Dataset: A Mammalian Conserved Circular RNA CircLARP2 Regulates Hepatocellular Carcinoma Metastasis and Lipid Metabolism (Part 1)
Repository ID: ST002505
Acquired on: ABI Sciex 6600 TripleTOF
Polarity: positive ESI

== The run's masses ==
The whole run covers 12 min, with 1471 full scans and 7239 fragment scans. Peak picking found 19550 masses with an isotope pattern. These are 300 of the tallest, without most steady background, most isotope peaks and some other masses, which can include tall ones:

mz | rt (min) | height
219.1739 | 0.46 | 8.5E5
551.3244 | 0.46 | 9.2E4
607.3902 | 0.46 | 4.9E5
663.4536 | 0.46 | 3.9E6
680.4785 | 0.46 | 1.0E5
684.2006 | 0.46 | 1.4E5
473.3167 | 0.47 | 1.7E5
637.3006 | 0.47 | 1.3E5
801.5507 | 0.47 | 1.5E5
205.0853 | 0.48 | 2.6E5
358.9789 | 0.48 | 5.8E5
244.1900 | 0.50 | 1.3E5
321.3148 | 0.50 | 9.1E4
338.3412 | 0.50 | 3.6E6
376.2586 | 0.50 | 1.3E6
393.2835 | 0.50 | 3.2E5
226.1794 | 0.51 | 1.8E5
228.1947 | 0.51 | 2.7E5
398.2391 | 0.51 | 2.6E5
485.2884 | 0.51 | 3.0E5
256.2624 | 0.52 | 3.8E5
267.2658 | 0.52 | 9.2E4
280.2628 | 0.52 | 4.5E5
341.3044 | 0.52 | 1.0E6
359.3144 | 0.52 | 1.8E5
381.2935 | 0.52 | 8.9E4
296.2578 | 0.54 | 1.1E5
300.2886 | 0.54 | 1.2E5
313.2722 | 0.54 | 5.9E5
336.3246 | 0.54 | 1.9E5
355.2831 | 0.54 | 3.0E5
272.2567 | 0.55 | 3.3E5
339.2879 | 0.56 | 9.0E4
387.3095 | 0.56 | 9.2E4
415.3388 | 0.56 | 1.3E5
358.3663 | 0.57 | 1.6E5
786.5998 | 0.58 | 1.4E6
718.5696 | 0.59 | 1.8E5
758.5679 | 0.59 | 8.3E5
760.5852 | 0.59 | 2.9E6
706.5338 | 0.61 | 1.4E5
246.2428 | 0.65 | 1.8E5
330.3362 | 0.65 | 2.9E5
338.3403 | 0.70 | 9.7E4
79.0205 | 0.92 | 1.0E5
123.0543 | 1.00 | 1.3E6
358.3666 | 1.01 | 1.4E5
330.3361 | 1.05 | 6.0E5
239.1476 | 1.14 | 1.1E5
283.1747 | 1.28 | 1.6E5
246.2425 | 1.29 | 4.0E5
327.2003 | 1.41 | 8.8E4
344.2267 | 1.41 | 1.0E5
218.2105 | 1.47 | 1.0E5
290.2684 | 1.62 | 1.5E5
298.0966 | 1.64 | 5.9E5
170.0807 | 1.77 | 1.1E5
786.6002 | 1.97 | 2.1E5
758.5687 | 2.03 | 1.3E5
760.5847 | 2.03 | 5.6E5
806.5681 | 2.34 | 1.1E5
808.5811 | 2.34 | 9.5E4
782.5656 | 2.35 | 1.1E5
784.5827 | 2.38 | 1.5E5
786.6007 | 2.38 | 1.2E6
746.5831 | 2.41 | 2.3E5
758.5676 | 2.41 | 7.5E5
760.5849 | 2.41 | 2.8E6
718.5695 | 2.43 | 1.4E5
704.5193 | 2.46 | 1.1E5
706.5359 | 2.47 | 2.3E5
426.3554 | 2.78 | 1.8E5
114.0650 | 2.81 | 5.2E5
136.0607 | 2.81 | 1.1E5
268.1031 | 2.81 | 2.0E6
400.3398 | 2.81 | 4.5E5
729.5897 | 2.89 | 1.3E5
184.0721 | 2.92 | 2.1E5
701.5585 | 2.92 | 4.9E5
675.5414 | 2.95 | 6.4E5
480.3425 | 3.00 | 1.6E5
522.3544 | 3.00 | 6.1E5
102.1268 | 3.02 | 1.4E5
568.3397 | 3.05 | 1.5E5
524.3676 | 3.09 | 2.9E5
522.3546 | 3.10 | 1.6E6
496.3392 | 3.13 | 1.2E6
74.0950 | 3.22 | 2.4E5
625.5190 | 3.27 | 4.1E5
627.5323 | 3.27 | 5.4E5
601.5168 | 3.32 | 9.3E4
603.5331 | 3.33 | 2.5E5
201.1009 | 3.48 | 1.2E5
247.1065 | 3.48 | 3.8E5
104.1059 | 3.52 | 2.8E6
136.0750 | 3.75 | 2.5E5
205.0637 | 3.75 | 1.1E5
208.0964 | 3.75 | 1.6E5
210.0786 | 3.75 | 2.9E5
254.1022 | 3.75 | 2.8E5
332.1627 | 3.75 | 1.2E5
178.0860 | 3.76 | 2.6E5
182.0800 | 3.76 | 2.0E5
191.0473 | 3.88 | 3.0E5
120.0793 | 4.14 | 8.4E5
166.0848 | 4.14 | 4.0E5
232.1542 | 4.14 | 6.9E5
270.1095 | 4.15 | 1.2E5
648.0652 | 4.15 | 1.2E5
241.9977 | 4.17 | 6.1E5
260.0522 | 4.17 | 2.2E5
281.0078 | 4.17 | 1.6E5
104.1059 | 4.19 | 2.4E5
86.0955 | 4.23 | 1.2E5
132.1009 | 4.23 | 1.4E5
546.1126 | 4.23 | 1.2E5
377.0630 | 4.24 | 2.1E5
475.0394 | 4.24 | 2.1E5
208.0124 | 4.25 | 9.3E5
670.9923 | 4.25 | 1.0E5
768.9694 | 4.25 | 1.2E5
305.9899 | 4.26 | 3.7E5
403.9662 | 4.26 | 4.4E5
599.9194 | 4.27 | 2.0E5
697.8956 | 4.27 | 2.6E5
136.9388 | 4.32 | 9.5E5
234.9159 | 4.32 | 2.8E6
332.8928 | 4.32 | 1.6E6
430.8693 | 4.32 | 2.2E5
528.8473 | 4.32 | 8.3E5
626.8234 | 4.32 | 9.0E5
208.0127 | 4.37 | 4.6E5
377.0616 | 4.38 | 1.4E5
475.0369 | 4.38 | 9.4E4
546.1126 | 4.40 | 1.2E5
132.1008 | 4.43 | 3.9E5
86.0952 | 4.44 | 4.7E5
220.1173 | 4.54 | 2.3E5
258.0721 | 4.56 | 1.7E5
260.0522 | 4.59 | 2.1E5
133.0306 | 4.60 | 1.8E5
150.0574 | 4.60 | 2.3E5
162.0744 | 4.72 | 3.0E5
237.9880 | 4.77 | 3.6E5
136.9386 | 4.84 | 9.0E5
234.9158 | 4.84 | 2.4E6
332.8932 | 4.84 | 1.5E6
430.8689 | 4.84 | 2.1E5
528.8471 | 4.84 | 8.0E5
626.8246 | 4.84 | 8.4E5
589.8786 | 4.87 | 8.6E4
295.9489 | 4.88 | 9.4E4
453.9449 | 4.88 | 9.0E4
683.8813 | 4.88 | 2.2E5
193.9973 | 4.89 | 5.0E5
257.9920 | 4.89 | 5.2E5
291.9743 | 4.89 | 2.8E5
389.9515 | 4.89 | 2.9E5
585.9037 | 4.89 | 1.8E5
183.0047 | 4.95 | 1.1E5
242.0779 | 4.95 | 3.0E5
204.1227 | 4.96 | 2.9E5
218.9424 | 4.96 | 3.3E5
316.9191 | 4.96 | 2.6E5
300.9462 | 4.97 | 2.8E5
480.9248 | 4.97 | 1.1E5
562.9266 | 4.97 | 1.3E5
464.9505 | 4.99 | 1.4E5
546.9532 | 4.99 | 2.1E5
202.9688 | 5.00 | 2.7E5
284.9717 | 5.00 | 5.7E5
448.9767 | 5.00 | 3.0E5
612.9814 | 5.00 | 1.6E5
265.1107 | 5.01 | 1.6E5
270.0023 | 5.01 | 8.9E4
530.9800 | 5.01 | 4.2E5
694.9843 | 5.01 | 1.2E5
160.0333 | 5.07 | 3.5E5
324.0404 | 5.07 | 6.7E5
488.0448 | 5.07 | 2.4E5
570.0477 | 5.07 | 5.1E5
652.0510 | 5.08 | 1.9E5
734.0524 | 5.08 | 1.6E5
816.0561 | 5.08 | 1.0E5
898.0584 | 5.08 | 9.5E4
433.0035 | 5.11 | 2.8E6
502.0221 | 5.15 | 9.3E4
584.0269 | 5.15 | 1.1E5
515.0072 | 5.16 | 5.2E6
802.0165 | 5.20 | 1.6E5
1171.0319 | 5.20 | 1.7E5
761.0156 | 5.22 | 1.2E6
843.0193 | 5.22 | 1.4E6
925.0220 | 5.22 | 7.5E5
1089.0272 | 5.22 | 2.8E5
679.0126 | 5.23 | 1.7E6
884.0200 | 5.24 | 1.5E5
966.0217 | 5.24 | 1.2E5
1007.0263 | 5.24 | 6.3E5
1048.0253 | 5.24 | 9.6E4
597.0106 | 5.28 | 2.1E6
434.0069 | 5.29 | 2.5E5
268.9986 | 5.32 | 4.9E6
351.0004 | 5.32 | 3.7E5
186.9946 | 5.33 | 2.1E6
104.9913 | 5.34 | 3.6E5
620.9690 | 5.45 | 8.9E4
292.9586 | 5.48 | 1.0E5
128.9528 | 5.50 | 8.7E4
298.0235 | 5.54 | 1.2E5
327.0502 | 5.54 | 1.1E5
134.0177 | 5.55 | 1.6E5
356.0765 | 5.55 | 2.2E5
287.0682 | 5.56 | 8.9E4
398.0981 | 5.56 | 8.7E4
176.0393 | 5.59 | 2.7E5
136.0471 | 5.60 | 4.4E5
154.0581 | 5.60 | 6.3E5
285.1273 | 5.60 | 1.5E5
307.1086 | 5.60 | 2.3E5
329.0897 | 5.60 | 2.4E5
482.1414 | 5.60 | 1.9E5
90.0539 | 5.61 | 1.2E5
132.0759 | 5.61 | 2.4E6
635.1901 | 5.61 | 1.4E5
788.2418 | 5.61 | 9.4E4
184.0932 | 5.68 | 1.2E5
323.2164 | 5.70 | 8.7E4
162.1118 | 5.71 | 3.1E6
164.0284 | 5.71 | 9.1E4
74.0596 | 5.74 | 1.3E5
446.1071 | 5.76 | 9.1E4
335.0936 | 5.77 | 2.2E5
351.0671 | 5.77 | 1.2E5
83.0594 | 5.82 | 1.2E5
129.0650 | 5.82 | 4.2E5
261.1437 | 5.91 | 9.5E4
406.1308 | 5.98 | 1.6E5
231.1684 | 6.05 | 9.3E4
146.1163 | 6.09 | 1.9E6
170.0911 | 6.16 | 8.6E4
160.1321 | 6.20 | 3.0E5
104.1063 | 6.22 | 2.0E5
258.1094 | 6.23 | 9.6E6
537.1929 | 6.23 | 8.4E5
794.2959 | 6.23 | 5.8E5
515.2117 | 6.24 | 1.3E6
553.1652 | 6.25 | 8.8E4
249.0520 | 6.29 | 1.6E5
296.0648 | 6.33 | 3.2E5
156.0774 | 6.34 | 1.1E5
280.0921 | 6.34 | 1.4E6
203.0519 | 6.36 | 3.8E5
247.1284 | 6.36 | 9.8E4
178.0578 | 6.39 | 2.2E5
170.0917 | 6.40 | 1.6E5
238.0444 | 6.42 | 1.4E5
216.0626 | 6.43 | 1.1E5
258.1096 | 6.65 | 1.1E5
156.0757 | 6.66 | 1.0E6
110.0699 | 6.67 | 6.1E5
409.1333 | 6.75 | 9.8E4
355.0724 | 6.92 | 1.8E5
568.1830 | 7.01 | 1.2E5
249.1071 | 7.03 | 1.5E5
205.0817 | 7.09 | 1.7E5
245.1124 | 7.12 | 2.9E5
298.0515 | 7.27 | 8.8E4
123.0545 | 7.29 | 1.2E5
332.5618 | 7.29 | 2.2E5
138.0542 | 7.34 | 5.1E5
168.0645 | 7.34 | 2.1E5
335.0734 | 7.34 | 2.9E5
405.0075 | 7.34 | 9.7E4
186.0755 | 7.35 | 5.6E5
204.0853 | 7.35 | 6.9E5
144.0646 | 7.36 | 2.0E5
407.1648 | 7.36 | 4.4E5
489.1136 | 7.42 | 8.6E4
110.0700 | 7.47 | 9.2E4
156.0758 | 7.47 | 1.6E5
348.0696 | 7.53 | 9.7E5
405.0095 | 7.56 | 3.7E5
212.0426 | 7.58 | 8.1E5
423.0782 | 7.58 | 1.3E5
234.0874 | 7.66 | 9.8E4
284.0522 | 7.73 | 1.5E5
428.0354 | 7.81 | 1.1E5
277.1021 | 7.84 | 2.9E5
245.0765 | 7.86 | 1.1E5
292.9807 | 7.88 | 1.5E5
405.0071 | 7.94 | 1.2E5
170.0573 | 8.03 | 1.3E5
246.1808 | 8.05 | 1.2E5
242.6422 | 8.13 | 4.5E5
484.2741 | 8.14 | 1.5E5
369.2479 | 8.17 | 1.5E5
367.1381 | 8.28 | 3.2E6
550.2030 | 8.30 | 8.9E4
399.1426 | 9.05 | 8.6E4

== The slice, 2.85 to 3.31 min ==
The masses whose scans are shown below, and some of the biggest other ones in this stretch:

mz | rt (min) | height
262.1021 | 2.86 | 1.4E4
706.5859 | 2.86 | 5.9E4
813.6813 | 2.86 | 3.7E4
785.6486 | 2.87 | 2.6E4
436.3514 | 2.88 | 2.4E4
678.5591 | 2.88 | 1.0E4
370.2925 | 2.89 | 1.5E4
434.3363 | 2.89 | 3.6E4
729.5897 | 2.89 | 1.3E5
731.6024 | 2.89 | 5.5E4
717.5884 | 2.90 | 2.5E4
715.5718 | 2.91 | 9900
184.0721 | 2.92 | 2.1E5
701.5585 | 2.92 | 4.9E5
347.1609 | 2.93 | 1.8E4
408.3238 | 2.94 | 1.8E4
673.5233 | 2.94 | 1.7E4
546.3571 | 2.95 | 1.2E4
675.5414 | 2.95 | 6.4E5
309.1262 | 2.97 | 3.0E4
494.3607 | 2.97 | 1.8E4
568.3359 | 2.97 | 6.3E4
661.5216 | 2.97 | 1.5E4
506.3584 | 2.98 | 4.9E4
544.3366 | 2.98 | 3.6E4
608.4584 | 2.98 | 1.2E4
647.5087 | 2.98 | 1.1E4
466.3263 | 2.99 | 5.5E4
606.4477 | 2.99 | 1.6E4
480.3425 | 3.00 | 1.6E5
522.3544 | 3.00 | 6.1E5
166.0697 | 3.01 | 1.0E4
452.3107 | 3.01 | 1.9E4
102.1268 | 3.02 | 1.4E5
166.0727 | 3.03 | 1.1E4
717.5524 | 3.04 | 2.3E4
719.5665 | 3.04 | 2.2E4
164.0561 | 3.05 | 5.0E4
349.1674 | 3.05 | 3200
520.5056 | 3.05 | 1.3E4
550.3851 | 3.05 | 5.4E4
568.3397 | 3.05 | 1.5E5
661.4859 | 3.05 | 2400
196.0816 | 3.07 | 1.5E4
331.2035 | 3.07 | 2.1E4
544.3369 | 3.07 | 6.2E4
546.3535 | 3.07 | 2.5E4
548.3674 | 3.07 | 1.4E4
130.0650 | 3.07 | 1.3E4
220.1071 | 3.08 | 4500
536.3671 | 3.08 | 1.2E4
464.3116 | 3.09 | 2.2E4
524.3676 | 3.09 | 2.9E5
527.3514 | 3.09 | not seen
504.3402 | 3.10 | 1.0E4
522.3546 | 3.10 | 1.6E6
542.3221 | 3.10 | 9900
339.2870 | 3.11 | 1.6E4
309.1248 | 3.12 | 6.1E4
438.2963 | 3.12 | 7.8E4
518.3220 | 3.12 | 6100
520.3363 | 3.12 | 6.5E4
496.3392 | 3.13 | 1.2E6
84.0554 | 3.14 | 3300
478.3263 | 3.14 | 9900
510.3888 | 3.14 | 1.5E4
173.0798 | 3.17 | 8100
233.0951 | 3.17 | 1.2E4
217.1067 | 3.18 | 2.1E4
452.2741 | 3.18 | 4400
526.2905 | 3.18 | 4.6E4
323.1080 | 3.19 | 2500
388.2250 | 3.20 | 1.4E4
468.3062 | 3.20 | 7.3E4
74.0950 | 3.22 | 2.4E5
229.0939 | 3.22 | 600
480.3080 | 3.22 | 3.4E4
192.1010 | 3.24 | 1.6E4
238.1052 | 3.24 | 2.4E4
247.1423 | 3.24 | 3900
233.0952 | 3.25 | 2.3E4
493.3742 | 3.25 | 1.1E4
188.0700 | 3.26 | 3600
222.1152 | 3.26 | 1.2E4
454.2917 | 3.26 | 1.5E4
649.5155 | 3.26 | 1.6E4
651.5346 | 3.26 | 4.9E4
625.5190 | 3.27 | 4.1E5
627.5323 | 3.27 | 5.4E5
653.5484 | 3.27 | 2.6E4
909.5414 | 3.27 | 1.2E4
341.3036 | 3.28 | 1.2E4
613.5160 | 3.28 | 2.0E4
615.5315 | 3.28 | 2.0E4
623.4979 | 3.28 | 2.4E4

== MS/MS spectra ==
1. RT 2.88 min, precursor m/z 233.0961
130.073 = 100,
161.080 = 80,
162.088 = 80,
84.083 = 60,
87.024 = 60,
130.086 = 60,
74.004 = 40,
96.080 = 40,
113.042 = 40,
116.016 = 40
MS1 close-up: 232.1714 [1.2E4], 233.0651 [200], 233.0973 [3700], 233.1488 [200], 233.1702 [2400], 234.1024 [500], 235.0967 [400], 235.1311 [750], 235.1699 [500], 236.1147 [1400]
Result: Likely formula C9H16N2O3S ([M+H]+, ion C9H17N2O3S+). Confidence 0.86. Likely class: Carboxylic acids and derivatives. A better scan would help confirm this.
Peak formulas, by exact mass: 96.080 C6H10N+; 113.042 C6H9S+; 116.016 C4H6NOS+; 130.086 C6H12NO2+
Possible structures for C9H16N2O3S [M+H]+ (probability): CCCC1NC(C(=O)NCC(=O)O)CS1 (in silico) 9%; CC(C)C1NC(C(=O)NCC(=O)O)CS1 (in silico) 3%; other 88%

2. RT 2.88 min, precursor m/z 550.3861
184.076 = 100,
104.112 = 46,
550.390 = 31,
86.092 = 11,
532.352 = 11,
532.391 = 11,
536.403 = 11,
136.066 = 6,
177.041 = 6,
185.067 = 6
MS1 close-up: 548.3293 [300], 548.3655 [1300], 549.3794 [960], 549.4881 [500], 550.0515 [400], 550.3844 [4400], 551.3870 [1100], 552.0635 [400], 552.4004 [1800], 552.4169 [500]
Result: Ion formula C28H57NO7P+; adduct and structure open. Confidence 0.98. Likely class: Glycerophospholipids. A better scan would help confirm this.
Peak formulas, by exact mass: 184.076 C12H10NO+; 550.390 precursor

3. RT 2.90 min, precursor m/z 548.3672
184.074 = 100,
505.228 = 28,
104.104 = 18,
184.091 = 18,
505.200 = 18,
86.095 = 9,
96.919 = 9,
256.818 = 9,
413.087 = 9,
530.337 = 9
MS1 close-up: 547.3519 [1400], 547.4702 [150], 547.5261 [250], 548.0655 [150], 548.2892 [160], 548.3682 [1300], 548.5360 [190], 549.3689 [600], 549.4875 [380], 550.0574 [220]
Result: Likely formula C28H54NO7P ([M+H]+, ion C28H55NO7P+). Confidence 0.75. Likely class: Glycerophospholipids.

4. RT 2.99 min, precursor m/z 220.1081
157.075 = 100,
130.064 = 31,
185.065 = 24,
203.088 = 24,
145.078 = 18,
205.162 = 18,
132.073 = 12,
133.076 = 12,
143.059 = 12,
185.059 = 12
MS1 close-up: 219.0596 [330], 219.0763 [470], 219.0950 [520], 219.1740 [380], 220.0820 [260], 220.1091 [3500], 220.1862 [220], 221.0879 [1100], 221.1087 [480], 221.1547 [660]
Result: Ion formula probably C11H14N3O2+. The call may need more than this one scan. Confidence 0.55.
Peak formulas, by exact mass: 130.064 C9H8N+ loss of C2H6N2O2; 133.076 C8H9N2+ loss of C3H5NO2; 143.059 C9H7N2+ loss of C2H7NO2; 157.075 C10H9N2+ loss of CH5NO2

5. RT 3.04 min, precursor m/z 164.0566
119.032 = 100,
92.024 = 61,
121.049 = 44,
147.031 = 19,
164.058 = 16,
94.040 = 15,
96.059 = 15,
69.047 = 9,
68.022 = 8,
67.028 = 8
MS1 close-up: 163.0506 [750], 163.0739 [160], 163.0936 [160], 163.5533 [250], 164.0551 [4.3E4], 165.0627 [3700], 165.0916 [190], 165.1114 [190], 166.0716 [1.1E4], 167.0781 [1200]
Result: Ion formula C6H6N5O+; adduct and structure open. A better scan would help confirm this. Some main peaks are unassigned, so the spectrum may be mixed.

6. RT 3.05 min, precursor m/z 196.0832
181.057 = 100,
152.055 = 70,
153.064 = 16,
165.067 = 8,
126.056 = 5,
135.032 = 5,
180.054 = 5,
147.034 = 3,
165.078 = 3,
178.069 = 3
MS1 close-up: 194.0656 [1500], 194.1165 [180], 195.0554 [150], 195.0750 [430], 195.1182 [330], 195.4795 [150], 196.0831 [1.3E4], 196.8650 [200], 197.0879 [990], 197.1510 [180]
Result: Ion formula probably C7H10N5O2+. The call may need more than this one scan. Some main peaks are unassigned, so the spectrum may be mixed.

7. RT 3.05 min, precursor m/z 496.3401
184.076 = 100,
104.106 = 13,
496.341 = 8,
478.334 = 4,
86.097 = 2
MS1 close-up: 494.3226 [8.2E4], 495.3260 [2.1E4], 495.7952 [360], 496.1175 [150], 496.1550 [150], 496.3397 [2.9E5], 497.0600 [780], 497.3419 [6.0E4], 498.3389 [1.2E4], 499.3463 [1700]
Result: Ion formula C24H51NO7P+; adduct and structure open. Confidence 0.99. Likely class: Glycerophospholipids. May be an in-source fragment.
Peak formulas, by exact mass: 104.106 C5H14NO+; 184.076 C12H10NO+; 496.341 precursor

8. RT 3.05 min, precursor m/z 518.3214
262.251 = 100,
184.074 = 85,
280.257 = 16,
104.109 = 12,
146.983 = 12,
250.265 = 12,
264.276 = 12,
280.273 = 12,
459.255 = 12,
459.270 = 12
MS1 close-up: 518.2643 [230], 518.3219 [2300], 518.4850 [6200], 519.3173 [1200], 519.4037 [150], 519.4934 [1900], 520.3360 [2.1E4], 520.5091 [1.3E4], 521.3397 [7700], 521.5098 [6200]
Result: Ion formula C26H49NO7P+; adduct and structure open. Confidence 0.94. Likely class: Glycerophospholipids. A better scan would help confirm this. The spectrum may be mixed.
Peak formulas, by exact mass: 146.983 C4H4O4P+; 262.251 C18H32N+

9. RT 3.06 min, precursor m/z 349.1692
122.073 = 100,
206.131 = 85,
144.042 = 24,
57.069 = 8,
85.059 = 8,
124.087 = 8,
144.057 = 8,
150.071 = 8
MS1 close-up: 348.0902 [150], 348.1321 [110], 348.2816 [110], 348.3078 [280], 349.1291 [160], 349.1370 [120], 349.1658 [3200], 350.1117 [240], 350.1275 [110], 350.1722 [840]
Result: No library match. Candidate ion formulas, none certain: C17H25N4O2S+, score 0.20. Fragments with one fitting formula: 57.069 C4H9+.

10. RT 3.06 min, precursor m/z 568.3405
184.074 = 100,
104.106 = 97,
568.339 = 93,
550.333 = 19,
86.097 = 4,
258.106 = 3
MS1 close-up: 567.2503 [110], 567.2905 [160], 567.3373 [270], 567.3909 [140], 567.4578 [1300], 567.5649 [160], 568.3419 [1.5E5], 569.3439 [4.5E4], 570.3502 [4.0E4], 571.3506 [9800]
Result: Ion formula C28H52NNaO7P+; adduct and structure open. Confidence 0.97. Likely class: Glycerophospholipids. This ion alone may not settle the call.
Peak formulas, by exact mass: 104.106 C5H14NO+; 568.339 precursor

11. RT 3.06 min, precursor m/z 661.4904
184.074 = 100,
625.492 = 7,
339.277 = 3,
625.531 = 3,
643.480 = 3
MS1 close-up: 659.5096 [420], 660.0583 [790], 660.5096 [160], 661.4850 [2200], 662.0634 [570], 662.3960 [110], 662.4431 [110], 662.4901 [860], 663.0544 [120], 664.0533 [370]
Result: Likely formula C35H66NO7P ([M+NH4]+, ion C35H70N2O7P+). Confidence 0.81.

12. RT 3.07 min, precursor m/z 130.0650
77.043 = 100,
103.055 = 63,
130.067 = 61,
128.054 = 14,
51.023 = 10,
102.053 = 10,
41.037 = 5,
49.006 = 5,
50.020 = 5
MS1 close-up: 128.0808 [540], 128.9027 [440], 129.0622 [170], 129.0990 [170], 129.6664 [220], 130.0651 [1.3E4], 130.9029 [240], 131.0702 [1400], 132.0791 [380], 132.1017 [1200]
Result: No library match. No formula scored well. Neutral losses: HCN to 103.055. Fragments with one fitting formula: 103.055 C8H7+, 51.023 C4H3+.

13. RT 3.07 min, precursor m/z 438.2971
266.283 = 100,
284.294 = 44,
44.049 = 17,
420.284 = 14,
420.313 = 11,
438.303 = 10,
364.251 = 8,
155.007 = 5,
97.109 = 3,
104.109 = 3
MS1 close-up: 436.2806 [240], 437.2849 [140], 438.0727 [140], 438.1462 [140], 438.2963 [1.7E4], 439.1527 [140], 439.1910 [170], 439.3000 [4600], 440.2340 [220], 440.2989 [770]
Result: [M+H]+ of C21H44NO6P. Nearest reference: LPE O-16:1; the fit is partial. Compound class: ether lysophosphatidylethanolamine.
Peak formulas, by exact mass: 266.283 C18H36N+; 284.294 C18H38NO+; 420.284 C21H43NO5P+ loss of H2O

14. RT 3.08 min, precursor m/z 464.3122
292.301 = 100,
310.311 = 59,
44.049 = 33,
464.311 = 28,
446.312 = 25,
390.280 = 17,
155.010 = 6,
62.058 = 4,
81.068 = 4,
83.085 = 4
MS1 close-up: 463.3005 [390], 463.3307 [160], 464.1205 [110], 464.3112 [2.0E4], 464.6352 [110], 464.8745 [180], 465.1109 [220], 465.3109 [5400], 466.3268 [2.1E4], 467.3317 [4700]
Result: [M+H]+ of C23H46NO6P. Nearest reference: LPE O-18:2; the fit is partial. Double-bond position and branching are not determined.
Peak formulas, by exact mass: 83.085 C6H11+; 155.010 C3H8O5P+; 292.301 C20H38N+; 310.311 C20H40NO+; 464.311 precursor

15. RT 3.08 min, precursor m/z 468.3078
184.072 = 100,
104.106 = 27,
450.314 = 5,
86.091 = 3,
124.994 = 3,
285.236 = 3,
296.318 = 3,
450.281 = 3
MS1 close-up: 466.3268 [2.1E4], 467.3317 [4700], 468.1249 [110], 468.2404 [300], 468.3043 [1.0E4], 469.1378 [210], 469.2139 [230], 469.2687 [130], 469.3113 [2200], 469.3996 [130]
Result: lysophosphatidylcholine; LPC 14:0; C22H46NO7P; [M+H]+.
Peak formulas, by exact mass: 104.106 C5H14NO+; 184.072 C5H15NO4P+

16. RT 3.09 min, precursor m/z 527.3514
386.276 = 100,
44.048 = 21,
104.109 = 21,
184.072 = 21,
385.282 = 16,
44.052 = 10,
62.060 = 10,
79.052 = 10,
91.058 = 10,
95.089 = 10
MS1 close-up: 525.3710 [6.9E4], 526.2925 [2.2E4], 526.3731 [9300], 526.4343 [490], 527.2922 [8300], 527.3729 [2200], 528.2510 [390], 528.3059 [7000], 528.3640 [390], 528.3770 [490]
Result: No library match. No formula scored well. Fragments with one fitting formula: 62.060 C2H8NO+.

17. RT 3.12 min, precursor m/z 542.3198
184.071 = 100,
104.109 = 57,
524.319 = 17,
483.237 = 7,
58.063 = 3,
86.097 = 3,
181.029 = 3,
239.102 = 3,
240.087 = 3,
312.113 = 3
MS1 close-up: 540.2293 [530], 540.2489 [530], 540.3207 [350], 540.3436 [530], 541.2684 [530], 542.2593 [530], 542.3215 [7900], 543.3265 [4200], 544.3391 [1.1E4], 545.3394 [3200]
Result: Ion formula probably C28H49NO7P+. A better scan would help confirm this.

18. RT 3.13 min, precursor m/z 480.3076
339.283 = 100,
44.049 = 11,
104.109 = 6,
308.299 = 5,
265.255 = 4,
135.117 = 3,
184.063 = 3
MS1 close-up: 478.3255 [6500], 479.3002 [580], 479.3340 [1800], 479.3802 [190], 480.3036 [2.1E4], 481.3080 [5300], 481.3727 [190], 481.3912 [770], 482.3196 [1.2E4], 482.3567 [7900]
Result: C23H46NO7P, seen as [M+H]+: LPE 18:1. Double-bond position and branching are not determined. (lysophosphatidylethanolamine).
Peak formulas, by exact mass: 135.117 C10H15+

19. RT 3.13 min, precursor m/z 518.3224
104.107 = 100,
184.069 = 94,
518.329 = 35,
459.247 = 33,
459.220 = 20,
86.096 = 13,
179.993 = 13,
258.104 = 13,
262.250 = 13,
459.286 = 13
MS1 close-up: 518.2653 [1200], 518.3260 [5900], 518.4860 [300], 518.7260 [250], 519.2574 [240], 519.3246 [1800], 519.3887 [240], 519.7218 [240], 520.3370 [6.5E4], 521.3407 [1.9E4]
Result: Ion formula C24H50NNaO7P+; adduct and structure open. This ion alone may not settle the call.

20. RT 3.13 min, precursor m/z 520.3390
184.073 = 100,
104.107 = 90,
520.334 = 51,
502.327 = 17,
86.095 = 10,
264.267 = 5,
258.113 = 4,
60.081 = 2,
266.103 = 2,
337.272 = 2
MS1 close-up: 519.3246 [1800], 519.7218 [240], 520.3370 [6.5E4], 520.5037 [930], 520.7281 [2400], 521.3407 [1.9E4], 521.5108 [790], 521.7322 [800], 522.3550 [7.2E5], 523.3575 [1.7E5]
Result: LPC 18:2, C26H50NO7P, [M+H]+; lysophosphatidylcholine by its class-specific fragments. Double-bond position and branching are not determined.
Peak formulas, by exact mass: 104.107 C5H14NO+; 184.073 C5H15NO4P+; 264.267 C18H34N+; 502.327 C26H49NO6P+ loss of H2O; 520.334 precursor

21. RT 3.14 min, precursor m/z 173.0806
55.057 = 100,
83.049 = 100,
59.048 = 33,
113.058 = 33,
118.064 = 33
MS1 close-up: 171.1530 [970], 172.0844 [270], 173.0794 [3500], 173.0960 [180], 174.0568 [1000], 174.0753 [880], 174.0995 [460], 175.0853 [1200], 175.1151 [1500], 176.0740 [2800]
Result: Ion formula C8H13O4+; adduct and structure open.

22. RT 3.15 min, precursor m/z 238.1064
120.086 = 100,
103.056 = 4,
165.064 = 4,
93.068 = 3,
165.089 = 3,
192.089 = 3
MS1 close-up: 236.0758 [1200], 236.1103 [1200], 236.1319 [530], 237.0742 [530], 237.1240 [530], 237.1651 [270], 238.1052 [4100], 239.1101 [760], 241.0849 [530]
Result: Ion formula C12H16NO4+; adduct and structure open. A better scan would help confirm this. Some main peaks are unassigned, so the spectrum may be mixed.

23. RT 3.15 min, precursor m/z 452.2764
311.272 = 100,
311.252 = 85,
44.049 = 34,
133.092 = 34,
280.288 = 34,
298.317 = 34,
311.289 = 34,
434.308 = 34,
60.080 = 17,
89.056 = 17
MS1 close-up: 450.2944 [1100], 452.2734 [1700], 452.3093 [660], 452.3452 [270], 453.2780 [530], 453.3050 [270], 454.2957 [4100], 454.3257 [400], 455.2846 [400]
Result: Ion formula C21H43NO7P+; adduct and structure open. A better scan would help confirm this.

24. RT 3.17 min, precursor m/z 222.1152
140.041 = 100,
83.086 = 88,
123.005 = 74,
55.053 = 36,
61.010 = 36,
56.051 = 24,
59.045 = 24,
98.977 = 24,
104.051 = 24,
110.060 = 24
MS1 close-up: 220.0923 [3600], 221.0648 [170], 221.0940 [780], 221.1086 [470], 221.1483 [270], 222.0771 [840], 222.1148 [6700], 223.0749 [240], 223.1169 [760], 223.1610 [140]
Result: Ion formula probably C9H20NO3S+.

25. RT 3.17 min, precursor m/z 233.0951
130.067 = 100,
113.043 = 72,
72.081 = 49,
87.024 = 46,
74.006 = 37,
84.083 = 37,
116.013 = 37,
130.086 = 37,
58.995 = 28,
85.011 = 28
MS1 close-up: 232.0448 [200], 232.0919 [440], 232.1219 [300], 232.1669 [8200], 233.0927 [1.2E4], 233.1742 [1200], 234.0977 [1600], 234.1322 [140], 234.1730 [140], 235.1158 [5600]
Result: Likely formula C9H16N2O3S ([M+H]+, ion C9H17N2O3S+). Confidence 0.90. Likely class: Carboxylic acids and derivatives.
Peak formulas, by exact mass: 58.995 C2H3S+; 72.081 C4H10N+; 74.006 C2H4NS+; 85.011 C4H5S+; 113.043 C6H9S+; 130.086 C6H12NO2+
Possible structures for C9H16N2O3S [M+H]+ (probability): CCCC1NC(C(=O)NCC(=O)O)CS1 (in silico) 11%; CC(C)C1NC(C(=O)NCC(=O)O)CS1 (in silico) 4%; other 85%

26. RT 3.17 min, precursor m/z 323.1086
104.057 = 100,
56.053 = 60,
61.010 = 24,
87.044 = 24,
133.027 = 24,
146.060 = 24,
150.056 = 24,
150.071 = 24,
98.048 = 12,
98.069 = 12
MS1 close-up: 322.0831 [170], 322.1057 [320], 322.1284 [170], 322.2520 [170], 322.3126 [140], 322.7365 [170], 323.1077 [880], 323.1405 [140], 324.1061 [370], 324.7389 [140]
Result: [M+H]+ of C12H22N2O4S2; probably CSCCC(NC(=O)C(CCSC)NC(C)=O)C(=O)O or a near isomer. Confidence 0.74. Likely class: Carboxylic acids and derivatives.
Peak formulas, by exact mass: 61.010 C2H5S+; 87.044 C4H7O2+; 133.027 C8H5O2+; 146.060 C9H8NO+; 150.056 C8H8NO2+

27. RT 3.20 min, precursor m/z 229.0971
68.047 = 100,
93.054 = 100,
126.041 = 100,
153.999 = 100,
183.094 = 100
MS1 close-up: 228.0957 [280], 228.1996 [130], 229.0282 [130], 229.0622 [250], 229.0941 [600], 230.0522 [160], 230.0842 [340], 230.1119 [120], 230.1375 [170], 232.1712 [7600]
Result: Ion formula probably C13H13N2O2+. This ion alone may not settle the call. Some main peaks are unassigned, so the spectrum may be mixed.

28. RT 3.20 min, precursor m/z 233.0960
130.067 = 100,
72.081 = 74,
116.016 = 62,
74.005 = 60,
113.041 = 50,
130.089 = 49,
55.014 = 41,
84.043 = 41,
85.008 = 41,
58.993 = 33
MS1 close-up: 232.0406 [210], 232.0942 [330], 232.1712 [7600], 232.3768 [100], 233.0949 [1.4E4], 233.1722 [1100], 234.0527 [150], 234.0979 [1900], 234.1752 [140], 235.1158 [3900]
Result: Likely formula C9H16N2O3S ([M+H]+, ion C9H17N2O3S+).

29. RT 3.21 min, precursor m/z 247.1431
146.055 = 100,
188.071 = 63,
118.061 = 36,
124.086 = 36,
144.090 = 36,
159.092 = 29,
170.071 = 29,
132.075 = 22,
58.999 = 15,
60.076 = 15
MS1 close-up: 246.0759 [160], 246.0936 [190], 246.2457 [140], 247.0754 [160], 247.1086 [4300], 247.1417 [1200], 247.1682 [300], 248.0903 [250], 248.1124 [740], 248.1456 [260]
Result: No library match. No formula scored well. Neutral losses: C3H9N to 188.071. The spectrum may be mixed.

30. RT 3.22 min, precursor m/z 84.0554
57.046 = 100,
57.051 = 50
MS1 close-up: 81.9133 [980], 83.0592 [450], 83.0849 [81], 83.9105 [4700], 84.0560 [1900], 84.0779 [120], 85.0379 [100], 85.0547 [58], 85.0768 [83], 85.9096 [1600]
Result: Ion formula C3H6N3+; adduct and structure open. A better scan would help confirm this. Some main peaks are unassigned, so the spectrum may be mixed. The spectrum may be mixed.

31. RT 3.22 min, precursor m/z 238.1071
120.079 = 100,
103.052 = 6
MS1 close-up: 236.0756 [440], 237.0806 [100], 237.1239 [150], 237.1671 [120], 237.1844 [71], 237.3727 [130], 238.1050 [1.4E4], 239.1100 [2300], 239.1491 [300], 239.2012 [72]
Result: Ion formula C12H16NO4+; adduct and structure open. Confidence 0.99. Likely class: Carboxylic acids and derivatives.

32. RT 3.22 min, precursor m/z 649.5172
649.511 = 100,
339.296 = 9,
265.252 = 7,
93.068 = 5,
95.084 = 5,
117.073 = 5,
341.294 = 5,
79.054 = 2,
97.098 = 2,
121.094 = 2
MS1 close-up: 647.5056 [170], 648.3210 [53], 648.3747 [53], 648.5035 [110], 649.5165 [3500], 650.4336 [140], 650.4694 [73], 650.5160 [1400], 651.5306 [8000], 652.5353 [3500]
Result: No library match. No formula scored well. Fragments with one fitting formula: 79.054 C6H7+.

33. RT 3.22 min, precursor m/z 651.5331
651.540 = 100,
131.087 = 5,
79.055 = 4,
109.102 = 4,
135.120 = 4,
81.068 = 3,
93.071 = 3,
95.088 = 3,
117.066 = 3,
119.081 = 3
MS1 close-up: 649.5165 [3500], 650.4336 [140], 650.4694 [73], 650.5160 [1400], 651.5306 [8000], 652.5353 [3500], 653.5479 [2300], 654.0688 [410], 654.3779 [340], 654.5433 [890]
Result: Ion formula probably C43H71O4+.

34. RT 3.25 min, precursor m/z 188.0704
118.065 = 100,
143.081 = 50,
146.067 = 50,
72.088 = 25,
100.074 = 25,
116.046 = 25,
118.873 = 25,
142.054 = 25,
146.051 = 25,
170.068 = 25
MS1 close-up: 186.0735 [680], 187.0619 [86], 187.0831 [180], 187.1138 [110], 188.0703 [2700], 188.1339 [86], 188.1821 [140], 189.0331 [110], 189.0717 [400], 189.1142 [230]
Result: Ion formula probably C11H10NO2+. May be an in-source fragment. Some main peaks are unassigned, so the spectrum may be mixed.

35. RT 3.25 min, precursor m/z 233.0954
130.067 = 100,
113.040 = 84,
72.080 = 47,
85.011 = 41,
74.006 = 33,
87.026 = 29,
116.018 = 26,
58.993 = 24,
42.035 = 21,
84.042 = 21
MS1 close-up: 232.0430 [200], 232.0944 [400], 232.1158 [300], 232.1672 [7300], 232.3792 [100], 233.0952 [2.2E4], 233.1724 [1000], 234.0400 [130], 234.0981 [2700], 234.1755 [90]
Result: Likely formula C9H16N2O3S ([M+H]+, ion C9H17N2O3S+). Confidence 0.91. Likely class: Carboxylic acids and derivatives.
Peak formulas, by exact mass: 72.080 C4H10N+; 74.006 C2H4NS+; 85.011 C4H5S+; 87.026 C4H7S+; 116.018 C4H6NOS+; 130.067 C6H12NS+
Possible structures for C9H16N2O3S [M+H]+ (probability): CCCC1NC(C(=O)NCC(=O)O)CS1 (in silico) 11%; CC(C)C1NC(C(=O)NCC(=O)O)CS1 (in silico) 4%; other 85%

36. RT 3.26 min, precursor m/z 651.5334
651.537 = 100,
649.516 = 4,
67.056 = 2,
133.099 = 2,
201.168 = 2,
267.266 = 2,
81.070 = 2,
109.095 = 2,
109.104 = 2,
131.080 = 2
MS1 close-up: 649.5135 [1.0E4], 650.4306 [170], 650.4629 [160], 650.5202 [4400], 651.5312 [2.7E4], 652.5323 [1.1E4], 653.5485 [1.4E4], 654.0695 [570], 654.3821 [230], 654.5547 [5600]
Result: Ion formula probably C43H71O4+. A better scan would help confirm this.

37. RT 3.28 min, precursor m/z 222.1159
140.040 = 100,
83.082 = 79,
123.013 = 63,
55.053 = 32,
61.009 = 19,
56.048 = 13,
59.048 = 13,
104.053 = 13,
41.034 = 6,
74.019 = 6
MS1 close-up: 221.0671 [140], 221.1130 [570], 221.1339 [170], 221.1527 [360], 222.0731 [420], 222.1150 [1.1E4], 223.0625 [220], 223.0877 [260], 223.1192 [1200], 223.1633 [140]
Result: Ion formula probably C9H20NO3S+. A better scan would help confirm this. Some main peaks are unassigned, so the spectrum may be mixed.

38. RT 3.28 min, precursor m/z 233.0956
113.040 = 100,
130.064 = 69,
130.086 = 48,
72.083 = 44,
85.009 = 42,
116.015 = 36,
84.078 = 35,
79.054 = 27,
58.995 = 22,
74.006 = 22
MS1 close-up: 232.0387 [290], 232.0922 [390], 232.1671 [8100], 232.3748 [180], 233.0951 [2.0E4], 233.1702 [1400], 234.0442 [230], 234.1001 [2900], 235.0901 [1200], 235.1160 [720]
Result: Likely formula C9H16N2O3S ([M+H]+, ion C9H17N2O3S+).

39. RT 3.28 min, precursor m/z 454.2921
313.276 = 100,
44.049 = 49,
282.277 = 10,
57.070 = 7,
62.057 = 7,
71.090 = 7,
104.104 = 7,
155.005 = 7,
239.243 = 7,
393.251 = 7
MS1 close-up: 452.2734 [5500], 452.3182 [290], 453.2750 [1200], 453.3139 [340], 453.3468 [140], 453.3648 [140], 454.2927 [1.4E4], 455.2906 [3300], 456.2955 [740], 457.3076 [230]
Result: LPE 16:0, C21H44NO7P, [M+H]+; lysophosphatidylethanolamine by its class-specific fragments.
Peak formulas, by exact mass: 44.049 C2H6N+; 57.070 C4H9+; 282.277 C18H36NO+; 313.276 C19H37O3+

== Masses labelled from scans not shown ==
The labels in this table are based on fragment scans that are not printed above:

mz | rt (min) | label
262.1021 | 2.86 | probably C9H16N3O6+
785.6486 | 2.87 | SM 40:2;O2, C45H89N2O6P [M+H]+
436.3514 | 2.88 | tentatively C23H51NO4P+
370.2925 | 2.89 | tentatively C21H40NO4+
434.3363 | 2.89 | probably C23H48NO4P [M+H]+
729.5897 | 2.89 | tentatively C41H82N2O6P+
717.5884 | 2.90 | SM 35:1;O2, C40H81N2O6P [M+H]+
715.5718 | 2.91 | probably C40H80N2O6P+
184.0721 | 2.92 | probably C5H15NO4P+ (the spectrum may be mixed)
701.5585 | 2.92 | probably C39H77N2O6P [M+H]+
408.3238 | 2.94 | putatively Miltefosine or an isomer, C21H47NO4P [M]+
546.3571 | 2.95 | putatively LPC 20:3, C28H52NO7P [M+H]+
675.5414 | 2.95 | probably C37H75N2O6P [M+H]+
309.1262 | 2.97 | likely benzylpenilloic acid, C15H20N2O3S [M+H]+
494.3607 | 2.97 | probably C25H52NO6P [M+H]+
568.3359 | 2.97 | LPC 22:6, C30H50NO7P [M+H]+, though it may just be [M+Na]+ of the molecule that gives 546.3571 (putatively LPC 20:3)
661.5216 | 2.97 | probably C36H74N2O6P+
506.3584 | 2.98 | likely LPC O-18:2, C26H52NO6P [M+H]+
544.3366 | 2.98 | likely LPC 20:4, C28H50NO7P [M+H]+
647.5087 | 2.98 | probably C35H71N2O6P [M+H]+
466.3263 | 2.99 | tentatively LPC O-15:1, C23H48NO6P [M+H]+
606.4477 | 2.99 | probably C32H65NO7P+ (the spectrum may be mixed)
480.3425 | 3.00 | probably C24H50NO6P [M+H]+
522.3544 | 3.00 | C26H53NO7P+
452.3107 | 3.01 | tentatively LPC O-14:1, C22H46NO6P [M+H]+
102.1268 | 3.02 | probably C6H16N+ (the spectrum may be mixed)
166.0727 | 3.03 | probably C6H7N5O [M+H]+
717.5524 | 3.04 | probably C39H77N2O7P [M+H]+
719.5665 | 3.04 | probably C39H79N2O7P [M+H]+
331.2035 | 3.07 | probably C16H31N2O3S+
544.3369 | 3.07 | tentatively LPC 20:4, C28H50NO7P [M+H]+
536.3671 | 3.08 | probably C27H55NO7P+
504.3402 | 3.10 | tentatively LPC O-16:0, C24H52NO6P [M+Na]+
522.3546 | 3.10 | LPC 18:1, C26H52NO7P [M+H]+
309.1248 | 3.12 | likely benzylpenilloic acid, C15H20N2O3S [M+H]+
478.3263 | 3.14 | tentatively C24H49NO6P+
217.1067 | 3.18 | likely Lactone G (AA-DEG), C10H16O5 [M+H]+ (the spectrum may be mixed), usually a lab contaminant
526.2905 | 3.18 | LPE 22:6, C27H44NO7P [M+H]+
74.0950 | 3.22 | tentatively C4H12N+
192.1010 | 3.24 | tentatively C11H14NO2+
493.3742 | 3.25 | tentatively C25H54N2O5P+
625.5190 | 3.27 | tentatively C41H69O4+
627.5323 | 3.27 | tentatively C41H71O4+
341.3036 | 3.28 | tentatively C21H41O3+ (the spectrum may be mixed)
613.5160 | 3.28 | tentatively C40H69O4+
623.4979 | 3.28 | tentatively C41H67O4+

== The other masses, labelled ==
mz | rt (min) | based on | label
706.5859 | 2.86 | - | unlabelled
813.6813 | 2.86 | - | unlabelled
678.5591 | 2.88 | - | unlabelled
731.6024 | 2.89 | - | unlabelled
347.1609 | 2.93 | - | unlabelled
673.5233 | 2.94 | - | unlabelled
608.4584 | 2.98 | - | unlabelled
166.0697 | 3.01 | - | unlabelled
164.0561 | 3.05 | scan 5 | probably C6H6N5O+ (the spectrum may be mixed)
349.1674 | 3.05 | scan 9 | unlabelled
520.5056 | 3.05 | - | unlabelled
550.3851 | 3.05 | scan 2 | probably C28H57NO7P+
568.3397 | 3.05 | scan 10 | probably C28H52NNaO7P+
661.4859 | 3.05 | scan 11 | probably C35H66NO7P [M+NH4]+
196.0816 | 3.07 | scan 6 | tentatively C7H10N5O2+ (the spectrum may be mixed)
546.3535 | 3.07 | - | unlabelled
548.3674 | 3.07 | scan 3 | probably C28H54NO7P [M+H]+
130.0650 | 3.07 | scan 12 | unlabelled
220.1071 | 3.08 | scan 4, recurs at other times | tentatively C11H14N3O2+ (perhaps background, or a peak's tail)
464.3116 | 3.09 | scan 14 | tentatively LPE O-18:2 or an isomer, C23H46NO6P [M+H]+
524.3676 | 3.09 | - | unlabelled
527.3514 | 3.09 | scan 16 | unlabelled
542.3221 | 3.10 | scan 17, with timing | tentatively C28H49NO7P+, though it may just be [M+Na]+ of the molecule that gives 520.3363 (LPC 18:2)
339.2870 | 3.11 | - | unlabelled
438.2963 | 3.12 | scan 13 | tentatively LPE O-16:1 or an isomer, C21H44NO6P [M+H]+
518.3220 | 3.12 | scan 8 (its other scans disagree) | probably C26H49NO7P+ (the spectrum may be mixed)
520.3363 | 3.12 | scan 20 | LPC 18:2, C26H50NO7P [M+H]+
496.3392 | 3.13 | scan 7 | C24H51NO7P+
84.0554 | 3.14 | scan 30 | probably C3H6N3+ (the spectrum may be mixed)
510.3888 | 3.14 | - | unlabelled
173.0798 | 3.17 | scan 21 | probably C8H13O4+
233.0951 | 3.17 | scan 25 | probably C9H16N2O3S [M+H]+
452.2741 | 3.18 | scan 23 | probably C21H43NO7P+
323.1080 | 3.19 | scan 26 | likely CSCCC(NC(=O)C(CCSC)NC(C)=O)C(=O)O or an isomer, C12H22N2O4S2 [M+H]+
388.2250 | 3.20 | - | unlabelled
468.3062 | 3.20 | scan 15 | LPC 14:0, C22H46NO7P [M+H]+
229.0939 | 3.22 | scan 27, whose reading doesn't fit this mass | unlabelled
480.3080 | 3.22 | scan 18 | putatively LPE 18:1, C23H46NO7P [M+H]+
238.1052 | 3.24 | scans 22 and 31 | probably C12H16NO4+ (the spectrum may be mixed)
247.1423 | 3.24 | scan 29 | unlabelled
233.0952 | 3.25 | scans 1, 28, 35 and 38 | probably C9H16N2O3S [M+H]+
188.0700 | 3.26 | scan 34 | tentatively C11H10NO2+ (the spectrum may be mixed)
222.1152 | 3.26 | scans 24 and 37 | tentatively C9H20NO3S+
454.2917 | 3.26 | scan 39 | LPE 16:0, C21H44NO7P [M+H]+
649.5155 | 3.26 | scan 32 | unlabelled
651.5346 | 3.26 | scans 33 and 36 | tentatively C43H71O4+
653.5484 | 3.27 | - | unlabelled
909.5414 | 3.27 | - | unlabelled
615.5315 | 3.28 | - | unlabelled